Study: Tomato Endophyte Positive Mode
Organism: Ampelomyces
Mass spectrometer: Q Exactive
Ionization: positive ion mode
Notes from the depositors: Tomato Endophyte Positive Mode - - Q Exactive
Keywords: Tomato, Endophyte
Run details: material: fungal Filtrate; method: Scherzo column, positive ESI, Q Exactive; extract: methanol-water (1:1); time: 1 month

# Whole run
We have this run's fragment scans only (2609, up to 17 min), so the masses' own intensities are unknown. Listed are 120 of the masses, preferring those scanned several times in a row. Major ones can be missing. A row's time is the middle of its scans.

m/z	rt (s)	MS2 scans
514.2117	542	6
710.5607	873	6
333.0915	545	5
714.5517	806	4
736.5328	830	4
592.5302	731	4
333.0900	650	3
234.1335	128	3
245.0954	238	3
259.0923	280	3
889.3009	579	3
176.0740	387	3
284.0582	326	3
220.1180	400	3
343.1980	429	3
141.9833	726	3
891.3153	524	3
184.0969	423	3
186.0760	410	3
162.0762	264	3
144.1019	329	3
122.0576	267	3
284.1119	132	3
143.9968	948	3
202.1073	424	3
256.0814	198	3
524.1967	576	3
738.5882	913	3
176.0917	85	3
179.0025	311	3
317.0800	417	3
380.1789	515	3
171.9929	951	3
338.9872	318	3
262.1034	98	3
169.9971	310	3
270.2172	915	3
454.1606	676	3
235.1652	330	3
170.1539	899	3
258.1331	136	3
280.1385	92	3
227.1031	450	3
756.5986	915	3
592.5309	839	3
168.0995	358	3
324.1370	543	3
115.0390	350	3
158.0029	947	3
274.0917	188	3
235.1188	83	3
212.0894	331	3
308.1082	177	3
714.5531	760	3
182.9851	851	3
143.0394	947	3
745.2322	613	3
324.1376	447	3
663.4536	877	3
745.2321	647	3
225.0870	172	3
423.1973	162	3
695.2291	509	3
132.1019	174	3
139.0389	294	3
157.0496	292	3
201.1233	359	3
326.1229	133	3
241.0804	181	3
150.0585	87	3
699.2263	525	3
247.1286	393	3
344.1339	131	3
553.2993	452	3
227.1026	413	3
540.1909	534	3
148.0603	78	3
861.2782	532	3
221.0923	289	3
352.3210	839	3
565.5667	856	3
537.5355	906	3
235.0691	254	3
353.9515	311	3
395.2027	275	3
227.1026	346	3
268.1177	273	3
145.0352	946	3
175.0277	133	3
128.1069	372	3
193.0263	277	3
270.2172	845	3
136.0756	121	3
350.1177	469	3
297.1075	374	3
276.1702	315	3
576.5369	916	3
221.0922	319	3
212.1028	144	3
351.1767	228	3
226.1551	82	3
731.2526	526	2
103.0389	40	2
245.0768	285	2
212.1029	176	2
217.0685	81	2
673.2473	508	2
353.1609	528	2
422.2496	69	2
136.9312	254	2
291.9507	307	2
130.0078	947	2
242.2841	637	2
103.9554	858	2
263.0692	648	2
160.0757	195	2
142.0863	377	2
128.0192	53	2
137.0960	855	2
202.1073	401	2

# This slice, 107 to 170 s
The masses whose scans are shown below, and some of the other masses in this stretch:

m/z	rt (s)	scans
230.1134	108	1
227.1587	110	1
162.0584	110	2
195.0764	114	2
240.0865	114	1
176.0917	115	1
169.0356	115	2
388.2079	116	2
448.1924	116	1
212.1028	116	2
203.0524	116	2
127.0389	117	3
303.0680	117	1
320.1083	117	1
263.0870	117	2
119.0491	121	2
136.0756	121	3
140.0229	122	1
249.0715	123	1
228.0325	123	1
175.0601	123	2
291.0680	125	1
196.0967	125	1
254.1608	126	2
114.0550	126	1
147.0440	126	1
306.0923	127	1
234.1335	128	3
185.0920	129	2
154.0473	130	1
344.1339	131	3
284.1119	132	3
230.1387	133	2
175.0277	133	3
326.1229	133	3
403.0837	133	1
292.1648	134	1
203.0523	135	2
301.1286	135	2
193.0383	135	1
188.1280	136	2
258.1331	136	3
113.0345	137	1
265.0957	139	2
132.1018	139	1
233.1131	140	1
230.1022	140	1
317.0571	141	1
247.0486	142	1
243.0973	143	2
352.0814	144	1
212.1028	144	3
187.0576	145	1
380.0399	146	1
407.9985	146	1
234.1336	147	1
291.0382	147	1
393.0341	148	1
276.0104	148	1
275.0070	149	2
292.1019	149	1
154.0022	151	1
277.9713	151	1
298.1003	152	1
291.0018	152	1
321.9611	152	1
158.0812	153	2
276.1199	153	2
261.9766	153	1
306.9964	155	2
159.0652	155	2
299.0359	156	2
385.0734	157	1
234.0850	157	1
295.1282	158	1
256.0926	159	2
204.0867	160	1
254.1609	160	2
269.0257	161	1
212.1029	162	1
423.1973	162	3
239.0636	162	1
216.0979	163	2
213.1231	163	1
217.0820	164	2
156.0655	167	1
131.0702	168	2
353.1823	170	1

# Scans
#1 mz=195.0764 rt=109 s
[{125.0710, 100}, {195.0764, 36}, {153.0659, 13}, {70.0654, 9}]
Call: The ion is C9H11N2O3+.
Assigned peaks: 70.0654 C4H8N+; 125.0710 C6H9N2O+ (C3H2O2 lost); 153.0659 C7H9N2O2+ (C2H2O lost); 195.0764 C9H11N2O3+ (precursor)

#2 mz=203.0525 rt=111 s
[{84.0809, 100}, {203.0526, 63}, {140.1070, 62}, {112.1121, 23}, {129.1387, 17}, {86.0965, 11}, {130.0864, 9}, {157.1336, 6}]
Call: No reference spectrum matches. Formula: undetermined.

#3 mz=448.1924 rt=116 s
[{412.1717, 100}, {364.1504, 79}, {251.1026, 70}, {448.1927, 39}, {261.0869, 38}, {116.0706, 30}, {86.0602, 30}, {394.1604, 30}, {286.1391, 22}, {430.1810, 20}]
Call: Likely formula C18H29N3O10 ([M+H]+, ion C18H30N3O10+).
Assigned peaks: 86.0602 C4H8NO+; 116.0706 C5H10NO2+; 251.1026 C12H15N2O4+; 286.1391 C12H20N3O5+; 364.1504 C17H22N3O6+; 394.1604 C18H24N3O7+ (3 H2O lost); 412.1717 C18H26N3O8+ (2 H2O lost); 430.1810 C18H28N3O9+ (H2O lost); 448.1927 C18H30N3O10+ (precursor)
Chance of each structure for C18H29N3O10 [M+H]+: O=C(CN1CC(O)CC1C(=O)NCC(=O)N1CCCC1C(=O)O)C(O)C(O)C(O)CO (in silico) (0.20); not listed (0.80)

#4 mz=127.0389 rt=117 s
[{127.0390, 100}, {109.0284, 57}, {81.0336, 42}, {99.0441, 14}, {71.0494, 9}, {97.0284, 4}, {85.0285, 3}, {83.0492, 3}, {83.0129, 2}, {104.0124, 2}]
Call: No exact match. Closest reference: 2,5-Dimethylfuran-3(2H)-one, CC1=CC(=O)C(C)O1 ([M+H]+ 113.0597), shifted by +13.9793 (+O -H2). 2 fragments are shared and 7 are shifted. Ion C6H7O3+, neutral C6H6O3. Likely change: CH2 oxidized to a carbonyl. The scaffold is a hypothesis.
Assigned peaks: 71.0494 C4H7O+ (C2O2 lost); 81.0336 C5H5O+ (CH2O2 lost); 83.0129 C4H3O2+ (C2H4O lost); 85.0285 C4H5O2+ (C2H2O lost); 99.0441 C5H7O2+ (CO lost); 109.0284 C6H5O2+ (H2O lost); 127.0390 C6H7O3+ (precursor)

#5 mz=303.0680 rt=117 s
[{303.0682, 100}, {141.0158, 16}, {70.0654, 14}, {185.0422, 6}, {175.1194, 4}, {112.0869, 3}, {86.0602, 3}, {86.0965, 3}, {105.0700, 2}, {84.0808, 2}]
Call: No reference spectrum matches. Tentative formulas, best first: C8H11N6O7+, score 0.14. Mass differences fit C6H10O5 to 141.0158. Small ions: 112.0869 C5H10N3+, 105.0700 C8H9+, 86.0965 C5H12N+, 86.0602 C4H8NO+, 84.0808 C5H10N+, 70.0654 C4H8N+.

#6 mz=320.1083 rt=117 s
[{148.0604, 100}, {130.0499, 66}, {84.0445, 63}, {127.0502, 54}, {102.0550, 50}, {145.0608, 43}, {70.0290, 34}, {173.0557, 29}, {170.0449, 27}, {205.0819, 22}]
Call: Likely formula C11H17N3O8 ([M+H]+, ion C11H18N3O8+).
Assigned peaks: 70.0290 C3H4NO+; 84.0445 C4H6NO+; 102.0550 C4H8NO2+; 127.0502 C5H7N2O2+; 130.0499 C5H8NO3+; 145.0608 C5H9N2O3+; 148.0604 C5H10NO4+; 170.0449 C7H8NO4+; 173.0557 C6H9N2O4+; 205.0819 C7H13N2O5+
Chance of each structure for C11H17N3O8 [M+H]+: Asp-Gly-Glu, NC(CC(=O)O)C(=O)NCC(=O)NC(CCC(=O)O)C(=O)O (0.26); NC(CC(=O)NCC(=O)NC(CCC(=O)O)C(=O)O)C(=O)O (in silico) (0.04); not listed (0.70)

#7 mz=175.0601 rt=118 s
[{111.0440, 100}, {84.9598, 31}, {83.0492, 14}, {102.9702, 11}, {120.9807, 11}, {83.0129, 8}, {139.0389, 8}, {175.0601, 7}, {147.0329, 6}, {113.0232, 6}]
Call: The ion is C7H11O5+.
Assigned peaks: 83.0129 C4H3O2+ (C3H8O3 lost); 83.0492 C5H7O+ (C2H4O4 lost); 111.0440 C6H7O2+ (CH2O2 + H2O lost); 113.0232 C5H5O3+ (C2H6O2 lost); 139.0389 C7H7O3+ (2 H2O lost); 175.0601 C7H11O5+ (precursor)
Chance of each structure for C7H10O5 [M+H]+: shikimic acid, O=C(O)C1=CC(O)C(O)C(O)C1 (0.24); CC1OC(C(=O)O)=CC(O)C1O (0.07); not listed (0.69)

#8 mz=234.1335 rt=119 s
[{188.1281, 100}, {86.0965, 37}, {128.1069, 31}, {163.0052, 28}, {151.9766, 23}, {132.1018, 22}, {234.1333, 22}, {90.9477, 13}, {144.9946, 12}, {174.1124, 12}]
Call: Likely formula C10H19NO5 ([M+H]+, ion C10H20NO5+).
Assigned peaks: 86.0965 C5H12N+; 128.1069 C7H14NO+; 132.1018 C6H14NO2+; 174.1124 C8H16NO3+ (C2H4O2 lost); 188.1281 C9H18NO3+ (CH2O2 lost); 234.1333 C10H20NO5+ (precursor)
Chance of each structure for C10H19NO5 [M+H]+: CC(C)CC(NCC(O)CC(=O)O)C(=O)O (in silico) (0.16); not listed (0.84)

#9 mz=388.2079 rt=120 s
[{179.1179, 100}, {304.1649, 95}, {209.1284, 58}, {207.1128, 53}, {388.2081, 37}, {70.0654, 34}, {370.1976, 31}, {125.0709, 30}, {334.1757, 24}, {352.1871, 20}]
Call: Likely formula C17H29N3O7 ([M+H]+, ion C17H30N3O7+). Class: Carboxylic acids and derivatives.
Assigned peaks: 70.0654 C4H8N+; 125.0709 C6H9N2O+; 179.1179 C10H15N2O+; 207.1128 C11H15N2O2+; 209.1284 C11H17N2O2+; 304.1649 C16H22N3O3+; 334.1757 C17H24N3O4+ (3 H2O lost); 352.1871 C17H26N3O5+ (2 H2O lost); 370.1976 C17H28N3O6+ (H2O lost); 388.2081 C17H30N3O7+ (precursor)
Chance of each structure for C17H29N3O7 [M+H]+: O=C(CNCCCCC1NC(=O)C2CCCN2C1=O)C(O)C(O)C(O)CO (in silico) (0.20); not listed (0.80)

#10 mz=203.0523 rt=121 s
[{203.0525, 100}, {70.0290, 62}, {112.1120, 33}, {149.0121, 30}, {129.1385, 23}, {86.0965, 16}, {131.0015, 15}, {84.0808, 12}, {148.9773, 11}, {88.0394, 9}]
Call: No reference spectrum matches. Formula: undetermined. Small ions: 70.0290 C3H4NO+.

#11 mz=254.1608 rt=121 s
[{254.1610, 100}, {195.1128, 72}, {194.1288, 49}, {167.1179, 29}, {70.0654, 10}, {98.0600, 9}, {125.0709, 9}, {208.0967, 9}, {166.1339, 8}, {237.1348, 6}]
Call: [M+H]+ of C11H19N5O2; a weak lead is Verpacamide A, NC(N)=NCCCC1NC(=O)C2CCCN2C1=O or something close to it. Class: Carboxylic acids and derivatives.
Assigned peaks: 70.0654 C4H8N+; 98.0600 C5H8NO+; 125.0709 C6H9N2O+; 166.1339 C9H16N3+ (C2H4N2O2 lost); 167.1179 C9H15N2O+ (C2H5N3O lost); 194.1288 C10H16N3O+ (CH4N2O lost); 195.1128 C10H15N2O2+ (CH5N3 lost); 237.1348 C11H17N4O2+ (NH3 lost); 254.1610 C11H20N5O2+ (precursor)

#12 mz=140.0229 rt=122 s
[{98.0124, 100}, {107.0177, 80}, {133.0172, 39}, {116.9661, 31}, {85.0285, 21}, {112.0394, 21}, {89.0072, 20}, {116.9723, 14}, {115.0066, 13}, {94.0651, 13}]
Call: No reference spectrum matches. Formula: undetermined. Mass differences fit C2H2O to 98.0124.

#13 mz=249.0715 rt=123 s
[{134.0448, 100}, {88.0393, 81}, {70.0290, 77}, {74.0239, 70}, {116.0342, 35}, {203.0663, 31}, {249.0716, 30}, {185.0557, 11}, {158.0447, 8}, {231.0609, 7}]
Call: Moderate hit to Aspartyl-Aspartate, C(=O)(NC(CC(=O)O)C(=O)O)C(N)CC(=O)O; C8H12N2O7 as [M+H]+. The formula is firmer than the structure.
Assigned peaks: 70.0290 C3H4NO+; 74.0239 C2H4NO2+; 88.0393 C3H6NO2+; 116.0342 C4H6NO3+; 134.0448 C4H8NO4+; 158.0447 C6H8NO4+ (C2H5NO3 lost); 185.0557 C7H9N2O4+ (CH2O2 + H2O lost); 203.0663 C7H11N2O5+ (CH2O2 lost); 231.0609 C8H11N2O6+ (H2O lost); 249.0716 C8H13N2O7+ (precursor)

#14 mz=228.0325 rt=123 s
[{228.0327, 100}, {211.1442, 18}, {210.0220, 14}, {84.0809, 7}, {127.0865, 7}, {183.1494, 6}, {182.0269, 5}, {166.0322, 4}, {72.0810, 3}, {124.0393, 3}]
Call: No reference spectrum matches. Formula: undetermined. Mass differences fit H2O to 210.0220, CH2O2 to 182.0269. Small ions: 124.0393 C6H6NO2+.

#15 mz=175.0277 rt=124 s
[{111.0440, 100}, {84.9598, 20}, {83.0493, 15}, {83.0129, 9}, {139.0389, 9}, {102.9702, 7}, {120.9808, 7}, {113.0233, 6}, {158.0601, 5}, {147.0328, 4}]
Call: Likely calcium adduct ion: CaC5H11O4+.

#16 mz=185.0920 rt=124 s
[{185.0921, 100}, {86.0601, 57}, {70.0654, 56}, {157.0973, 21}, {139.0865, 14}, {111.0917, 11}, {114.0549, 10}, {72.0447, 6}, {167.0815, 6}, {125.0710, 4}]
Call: The ion is C8H13N2O3+.
Assigned peaks: 70.0654 C4H8N+; 72.0447 C3H6NO+; 86.0601 C4H8NO+ (C4H5NO2 lost); 111.0917 C6H11N2+ (C2H2O3 lost); 114.0549 C5H8NO2+ (C3H5NO lost); 125.0710 C6H9N2O+ (C2H4O2 lost); 139.0865 C7H11N2O+ (CH2O2 lost); 157.0973 C7H13N2O2+ (CO lost); 167.0815 C8H11N2O2+ (H2O lost); 185.0921 C8H13N2O3+ (precursor)
Chance of each structure for C8H12N2O3 [M+H]+: S,R,R-cyclo(Ala, OHPro), CC1N=C(O)C2CC(O)CN2C1=O (0.19); O=C1NC(CO)C(=O)N2CCCC12 (0.04); not listed (0.77)

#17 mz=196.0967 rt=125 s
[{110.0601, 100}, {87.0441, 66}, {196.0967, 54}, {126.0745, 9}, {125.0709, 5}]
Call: The ion is C10H14NO3+.
Assigned peaks: 87.0441 C4H7O2+; 110.0601 C6H8NO+ (C4H6O2 lost); 196.0967 C10H14NO3+ (precursor)

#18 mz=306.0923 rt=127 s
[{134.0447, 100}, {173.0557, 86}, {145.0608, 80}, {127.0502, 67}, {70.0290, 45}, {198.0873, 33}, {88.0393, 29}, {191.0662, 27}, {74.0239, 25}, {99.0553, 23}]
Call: Tentative composition C10H16N3O8+.
Assigned peaks: 70.0290 C3H4NO+; 74.0239 C2H4NO2+; 88.0393 C3H6NO2+; 99.0553 C4H7N2O+; 127.0502 C5H7N2O2+; 134.0447 C4H8NO4+; 145.0608 C5H9N2O3+; 173.0557 C6H9N2O4+; 191.0662 C6H11N2O5+; 198.0873 C8H12N3O3+

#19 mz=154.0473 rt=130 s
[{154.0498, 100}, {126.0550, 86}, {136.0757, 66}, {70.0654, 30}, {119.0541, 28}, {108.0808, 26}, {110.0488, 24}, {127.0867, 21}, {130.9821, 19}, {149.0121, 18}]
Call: Likely formula C7H7NO3 ([M+H]+, ion C7H8NO3+).

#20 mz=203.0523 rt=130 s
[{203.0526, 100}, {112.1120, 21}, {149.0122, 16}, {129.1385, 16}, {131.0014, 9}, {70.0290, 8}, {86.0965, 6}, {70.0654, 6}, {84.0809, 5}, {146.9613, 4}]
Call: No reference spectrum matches. Formula: undetermined. Small ions: 70.0290 C3H4NO+.

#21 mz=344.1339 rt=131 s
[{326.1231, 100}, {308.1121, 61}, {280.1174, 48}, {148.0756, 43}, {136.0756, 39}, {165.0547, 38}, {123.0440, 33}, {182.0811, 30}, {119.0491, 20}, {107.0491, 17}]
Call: Likely formula C15H21NO8 ([M+H]+, ion C15H22NO8+). Class: Carboxylic acids and derivatives.
Assigned peaks: 107.0491 C7H7O+; 119.0491 C8H7O+; 123.0440 C7H7O2+; 136.0756 C8H10NO+; 148.0756 C9H10NO+; 165.0547 C9H9O3+; 182.0811 C9H12NO3+; 280.1174 C14H18NO5+ (CH2O2 + H2O lost); 308.1121 C15H18NO6+ (2 H2O lost); 326.1231 C15H20NO7+ (H2O lost)
Chance of each structure for C15H21NO8 [M+H]+: N-(1-deoxy-fructopyranos-1-yl)-tyrosine betaine, O=C(O)C(Cc1ccc(O)cc1)NCC1(O)OCC(O)C(O)C1O (0.18); N-Fructosyl tyrosine, O=C(O)C(Cc1ccc(O)cc1)NCC1(O)OC(CO)C(O)C1O (0.17); O=C(O)C(Cc1ccc(O)cc1)NCC(=O)C(O)C(O)C(O)CO (0.03); not listed (0.62)

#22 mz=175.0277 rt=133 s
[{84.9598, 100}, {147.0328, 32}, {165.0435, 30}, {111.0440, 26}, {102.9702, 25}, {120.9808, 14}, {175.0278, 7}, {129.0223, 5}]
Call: Likely calcium adduct ion: CaC5H11O4+.

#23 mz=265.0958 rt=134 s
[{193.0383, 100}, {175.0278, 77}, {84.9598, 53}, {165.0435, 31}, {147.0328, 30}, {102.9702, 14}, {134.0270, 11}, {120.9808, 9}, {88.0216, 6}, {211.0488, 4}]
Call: Likely calcium adduct ion: CaC9H21O6+.

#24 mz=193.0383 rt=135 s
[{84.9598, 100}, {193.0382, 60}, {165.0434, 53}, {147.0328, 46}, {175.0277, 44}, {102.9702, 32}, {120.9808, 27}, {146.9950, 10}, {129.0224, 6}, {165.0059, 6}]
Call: Likely calcium adduct ion: CaC5H13O5+.

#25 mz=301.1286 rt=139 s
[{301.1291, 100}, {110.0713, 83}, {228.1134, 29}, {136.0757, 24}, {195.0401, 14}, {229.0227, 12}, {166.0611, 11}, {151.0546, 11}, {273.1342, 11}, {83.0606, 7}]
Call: Likely formula C15H16N4O3 ([M+H]+, ion C15H17N4O3+).
Assigned peaks: 83.0606 C4H7N2+; 110.0713 C5H8N3+; 136.0757 C8H10NO+; 151.0546 C12H7+; 166.0611 C7H8N3O2+; 228.1134 C13H14N3O+ (C2H3NO2 lost); 273.1342 C14H17N4O2+ (CO lost); 301.1291 C15H17N4O3+ (precursor)
Chance of each structure: O=C1NC(Cc2cnc[nH]2)C(=O)NC1Cc1ccc(O)cc1 as [M+H]+ (in silico) (0.19); YH dipeptide, NC(Cc1ccc(O)cc1)C(=O)NC(Cc1cnc[nH]1)C(=O)O as [M+H-H2O]+ (0.05); not listed (0.76)

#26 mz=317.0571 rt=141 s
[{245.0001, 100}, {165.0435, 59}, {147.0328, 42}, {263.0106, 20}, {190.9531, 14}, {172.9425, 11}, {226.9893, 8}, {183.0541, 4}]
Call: Likely metal adduct ion.

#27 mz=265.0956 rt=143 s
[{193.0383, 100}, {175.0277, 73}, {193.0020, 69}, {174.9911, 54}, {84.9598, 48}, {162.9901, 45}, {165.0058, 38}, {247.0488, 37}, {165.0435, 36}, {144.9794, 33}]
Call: Likely calcium adduct ion: CaC9H21O6+. This scan alone may not settle the call.

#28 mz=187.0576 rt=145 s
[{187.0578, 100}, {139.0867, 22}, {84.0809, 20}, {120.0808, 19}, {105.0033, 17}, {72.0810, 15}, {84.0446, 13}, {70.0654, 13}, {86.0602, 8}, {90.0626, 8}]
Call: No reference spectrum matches. Formula: undetermined. Small ions: 84.0446 C4H6NO+.

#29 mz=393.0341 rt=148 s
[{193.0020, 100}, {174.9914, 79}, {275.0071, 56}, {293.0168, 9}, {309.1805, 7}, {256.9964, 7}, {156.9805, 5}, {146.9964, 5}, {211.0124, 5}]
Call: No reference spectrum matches. Tentative formulas, best first: C11H13N4O10S+, score 0.26.

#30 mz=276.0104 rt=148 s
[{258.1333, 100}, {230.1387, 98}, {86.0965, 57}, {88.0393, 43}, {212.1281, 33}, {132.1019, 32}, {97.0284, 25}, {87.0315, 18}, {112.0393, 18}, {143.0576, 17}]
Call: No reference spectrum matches. Formula: undetermined. Small ions: 97.0284 C5H5O2+, 88.0393 C3H6NO2+.

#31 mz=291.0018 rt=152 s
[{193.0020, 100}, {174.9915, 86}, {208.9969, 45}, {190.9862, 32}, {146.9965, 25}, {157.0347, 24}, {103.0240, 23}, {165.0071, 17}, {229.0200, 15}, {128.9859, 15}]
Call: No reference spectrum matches. Tentative formulas, best first: C6H13O9P2+, score 0.61. If right, neutral C6H12O9P2, [M+H]+. Assuming C6H13O9P2+: assigned product ions: 208.9969 C2H11O7P2+, 193.0020 C2H11O6P2+, 190.9862 C2H9O6P2+, 174.9915 C2H9O5P2+, 146.9965 CH9O4P2+, 128.9859 CH7O3P2+.

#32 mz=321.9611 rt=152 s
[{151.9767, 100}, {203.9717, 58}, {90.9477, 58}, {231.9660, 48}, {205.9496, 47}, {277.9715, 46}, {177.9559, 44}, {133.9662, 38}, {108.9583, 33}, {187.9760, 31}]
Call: Likely inorganic or metal-containing ion.

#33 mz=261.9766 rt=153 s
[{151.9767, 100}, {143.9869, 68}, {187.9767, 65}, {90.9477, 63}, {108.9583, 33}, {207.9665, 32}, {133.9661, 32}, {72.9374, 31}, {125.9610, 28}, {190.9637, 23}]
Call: Likely inorganic or metal-containing ion.

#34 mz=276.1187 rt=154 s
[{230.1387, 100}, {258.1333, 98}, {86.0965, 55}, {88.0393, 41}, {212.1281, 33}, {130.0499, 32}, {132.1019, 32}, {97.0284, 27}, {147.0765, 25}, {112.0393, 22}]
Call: The ion is C10H18N3O6+. Another ion of the same compound would help confirm this.
Assigned peaks: 86.0965 C5H12N+; 88.0393 C3H6NO2+; 97.0284 C5H5O2+; 112.0393 C5H6NO2+; 130.0499 C5H8NO3+; 132.1019 C6H14NO2+; 147.0765 C5H11N2O3+

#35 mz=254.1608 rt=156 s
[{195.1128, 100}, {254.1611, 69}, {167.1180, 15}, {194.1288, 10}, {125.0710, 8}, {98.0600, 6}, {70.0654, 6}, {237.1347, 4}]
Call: [M+H]+ of C11H19N5O2; a weak lead is Verpacamide A, NC(N)=NCCCC1NC(=O)C2CCCN2C1=O or something close to it.
Assigned peaks: 70.0654 C4H8N+; 98.0600 C5H8NO+; 125.0710 C6H9N2O+; 167.1180 C9H15N2O+ (C2H5N3O lost); 194.1288 C10H16N3O+ (CH4N2O lost); 195.1128 C10H15N2O2+ (CH5N3 lost); 237.1347 C11H17N4O2+ (NH3 lost); 254.1611 C11H20N5O2+ (precursor)

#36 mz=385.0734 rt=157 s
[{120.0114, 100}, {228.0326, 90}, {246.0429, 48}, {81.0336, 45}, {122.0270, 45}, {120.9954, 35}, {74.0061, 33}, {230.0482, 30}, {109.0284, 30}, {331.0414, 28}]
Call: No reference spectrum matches. Tentative formulas, best first: C12H21N2O8S2+, score 0.82. If right, neutral C12H20N2O8S2, [M+H]+. Assuming C12H21N2O8S2+: peaks explained: 331.0414 C12H15N2O5S2+, 246.0429 C9H12NO5S+, 230.0482 C9H12NO4S+, 228.0326 C9H10NO4S+, 122.0270 C3H8NO2S+, 120.9954 C3H5O3S+, 120.0114 C3H6NO2S+, 109.0284 C6H5O2+, 81.0336 C5H5O+, 74.0061 C2H4NS+. Mass differences fit 3 H2O to 331.0414.

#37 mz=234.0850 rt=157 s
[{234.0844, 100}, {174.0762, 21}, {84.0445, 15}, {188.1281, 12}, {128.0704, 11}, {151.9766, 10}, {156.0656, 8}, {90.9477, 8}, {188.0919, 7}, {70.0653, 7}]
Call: The ion is C9H13N3NaO3+. Another ion of the same compound would help confirm this.

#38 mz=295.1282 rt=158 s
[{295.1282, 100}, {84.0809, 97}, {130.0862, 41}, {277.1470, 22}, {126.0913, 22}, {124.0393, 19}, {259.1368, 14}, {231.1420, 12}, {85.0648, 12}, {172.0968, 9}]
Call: Tentative composition C14H19N2O5+. This scan alone may not settle the call.
Assigned peaks: 84.0809 C5H10N+; 85.0648 C5H9O+; 124.0393 C6H6NO2+; 126.0913 C7H12NO+; 130.0862 C6H12NO2+; 172.0968 C8H14NO3+; 295.1282 C14H19N2O5+ (precursor)
Chance of each structure for C14H18N2O5 [M+H]+: CC(=O)NC(CCCC[n+]1cccc(C(=O)[O-])c1)C(=O)O (in silico) (0.10); not listed (0.90)

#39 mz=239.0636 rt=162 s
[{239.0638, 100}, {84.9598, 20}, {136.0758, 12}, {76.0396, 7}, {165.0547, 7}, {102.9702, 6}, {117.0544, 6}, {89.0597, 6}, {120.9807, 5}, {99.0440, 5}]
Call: The ion is C8H12N2NaO5+. Another ion of the same compound would help confirm this.

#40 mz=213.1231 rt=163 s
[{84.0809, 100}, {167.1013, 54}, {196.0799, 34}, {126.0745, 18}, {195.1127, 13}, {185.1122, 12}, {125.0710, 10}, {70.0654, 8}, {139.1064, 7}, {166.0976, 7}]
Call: Tentative composition C10H17N2O3+. Class: Carboxylic acids and derivatives.
Assigned peaks: 70.0654 C4H8N+; 84.0809 C5H10N+; 125.0710 C6H9N2O+ (C4H8O2 lost); 195.1127 C10H15N2O2+ (H2O lost)

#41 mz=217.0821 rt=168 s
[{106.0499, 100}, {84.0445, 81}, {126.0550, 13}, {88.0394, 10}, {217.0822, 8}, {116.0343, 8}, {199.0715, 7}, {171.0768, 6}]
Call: [M+H]+ of C8H12N2O5; a weak lead is O=C1CCC(C(=O)NC(CO)C(=O)O)N1 or something close to it.
Assigned peaks: 84.0445 C4H6NO+; 88.0394 C3H6NO2+; 106.0499 C3H8NO3+; 116.0343 C4H6NO3+; 126.0550 C6H8NO2+ (C2H5NO3 lost); 171.0768 C7H11N2O3+ (CH2O2 lost); 199.0715 C8H11N2O4+ (H2O lost); 217.0822 C8H13N2O5+ (precursor)

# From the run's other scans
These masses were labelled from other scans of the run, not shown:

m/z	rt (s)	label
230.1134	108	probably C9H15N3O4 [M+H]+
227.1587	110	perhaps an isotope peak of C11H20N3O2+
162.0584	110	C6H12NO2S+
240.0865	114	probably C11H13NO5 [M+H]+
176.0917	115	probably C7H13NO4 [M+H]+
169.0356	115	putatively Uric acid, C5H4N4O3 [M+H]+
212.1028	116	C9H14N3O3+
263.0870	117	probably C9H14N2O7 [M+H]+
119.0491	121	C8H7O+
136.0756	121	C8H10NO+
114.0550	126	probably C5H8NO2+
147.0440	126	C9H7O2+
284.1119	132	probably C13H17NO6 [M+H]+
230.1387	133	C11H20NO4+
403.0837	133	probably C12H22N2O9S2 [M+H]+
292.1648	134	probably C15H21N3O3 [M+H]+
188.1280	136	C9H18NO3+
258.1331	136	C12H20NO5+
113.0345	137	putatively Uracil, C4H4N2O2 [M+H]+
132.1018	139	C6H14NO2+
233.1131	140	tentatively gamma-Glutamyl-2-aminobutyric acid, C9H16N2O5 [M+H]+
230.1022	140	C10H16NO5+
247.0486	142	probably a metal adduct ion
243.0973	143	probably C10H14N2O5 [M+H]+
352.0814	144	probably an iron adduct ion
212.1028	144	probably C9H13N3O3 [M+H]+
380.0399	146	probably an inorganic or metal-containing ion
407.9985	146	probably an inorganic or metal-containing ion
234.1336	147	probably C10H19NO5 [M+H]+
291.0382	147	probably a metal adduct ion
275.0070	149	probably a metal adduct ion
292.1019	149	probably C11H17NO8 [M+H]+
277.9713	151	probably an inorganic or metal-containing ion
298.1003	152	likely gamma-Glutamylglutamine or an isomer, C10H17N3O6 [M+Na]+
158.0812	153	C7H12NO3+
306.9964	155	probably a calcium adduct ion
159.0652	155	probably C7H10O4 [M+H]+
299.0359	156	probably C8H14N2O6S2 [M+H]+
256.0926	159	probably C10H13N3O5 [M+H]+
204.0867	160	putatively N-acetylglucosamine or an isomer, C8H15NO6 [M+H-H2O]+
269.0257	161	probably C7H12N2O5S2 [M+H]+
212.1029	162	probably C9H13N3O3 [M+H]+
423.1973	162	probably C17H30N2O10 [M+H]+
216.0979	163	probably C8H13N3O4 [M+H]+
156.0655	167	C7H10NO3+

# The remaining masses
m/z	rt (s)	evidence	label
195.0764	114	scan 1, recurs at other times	C9H11N2O3+ (perhaps background, or a peak's tail)
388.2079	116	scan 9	probably C17H29N3O7 [M+H]+
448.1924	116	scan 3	probably C18H29N3O10 [M+H]+
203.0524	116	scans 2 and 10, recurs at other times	unknown (perhaps background, or a peak's tail)
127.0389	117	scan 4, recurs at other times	probably C6H6O3 [M+H]+ (perhaps background, or a peak's tail)
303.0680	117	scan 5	unknown
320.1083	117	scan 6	probably C11H17N3O8 [M+H]+
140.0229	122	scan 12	unknown
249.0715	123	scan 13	tentatively Aspartyl-Aspartate or an isomer, C8H12N2O7 [M+H]+
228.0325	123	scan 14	unknown
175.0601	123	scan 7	C7H11O5+
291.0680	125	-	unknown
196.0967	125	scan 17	C10H14NO3+
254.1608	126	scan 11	tentatively Verpacamide A or an isomer, C11H19N5O2 [M+H]+
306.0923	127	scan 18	tentatively C10H16N3O8+
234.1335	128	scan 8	probably C10H19NO5 [M+H]+
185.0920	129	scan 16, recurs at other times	C8H13N2O3+ (perhaps background, or a peak's tail)
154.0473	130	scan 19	probably C7H7NO3 [M+H]+
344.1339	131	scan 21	probably C15H21NO8 [M+H]+
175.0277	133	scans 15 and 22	probably a calcium adduct ion
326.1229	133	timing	probably [M+H-H2O]+ of the molecule that gives 344.1339 (C15H21NO8)
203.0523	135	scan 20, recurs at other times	unknown (perhaps background, or a peak's tail)
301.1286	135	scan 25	probably C15H16N4O3 [M+H]+
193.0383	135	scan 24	probably a calcium adduct ion
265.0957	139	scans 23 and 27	probably a calcium adduct ion
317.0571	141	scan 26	probably a metal adduct ion
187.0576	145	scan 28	unknown
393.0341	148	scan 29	unknown
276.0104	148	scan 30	unknown
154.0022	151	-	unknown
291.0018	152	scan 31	unknown
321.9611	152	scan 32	probably an inorganic or metal-containing ion
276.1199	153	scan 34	probably C10H18N3O6+
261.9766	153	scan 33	probably an inorganic or metal-containing ion
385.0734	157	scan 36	unknown
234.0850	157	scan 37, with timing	probably [M+Na]+ of the molecule that gives 212.1029 (C9H13N3O3)
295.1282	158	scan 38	tentatively C14H19N2O5+
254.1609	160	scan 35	tentatively Verpacamide A or an isomer, C11H19N5O2 [M+H]+
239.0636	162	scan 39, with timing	probably [M+Na]+ of the molecule that gives 217.0820 (tentatively O=C1CCC(C(=O)NC(CO)C(=O)O)N1 or an isomer)
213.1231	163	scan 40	tentatively C10H17N2O3+
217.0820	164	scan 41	tentatively O=C1CCC(C(=O)NC(CO)C(=O)O)N1 or an isomer, C8H12N2O5 [M+H]+
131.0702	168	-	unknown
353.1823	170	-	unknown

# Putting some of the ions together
- At 131 s, 2 masses probably come from one molecule, C15H21NO8: 344.1339 [M+H]+ and 326.1229 [M+H-H2O]+.
- At 162 s, 2 masses probably come from one molecule, C9H13N3O3: 212.1029 [M+H]+ and 234.0850 [M+Na]+.
- At 164 s, 2 masses probably come from one molecule, tentatively O=C1CCC(C(=O)NC(CO)C(=O)O)N1 or an isomer (C8H12N2O5): 217.0820 [M+H]+ and 239.0636 [M+Na]+.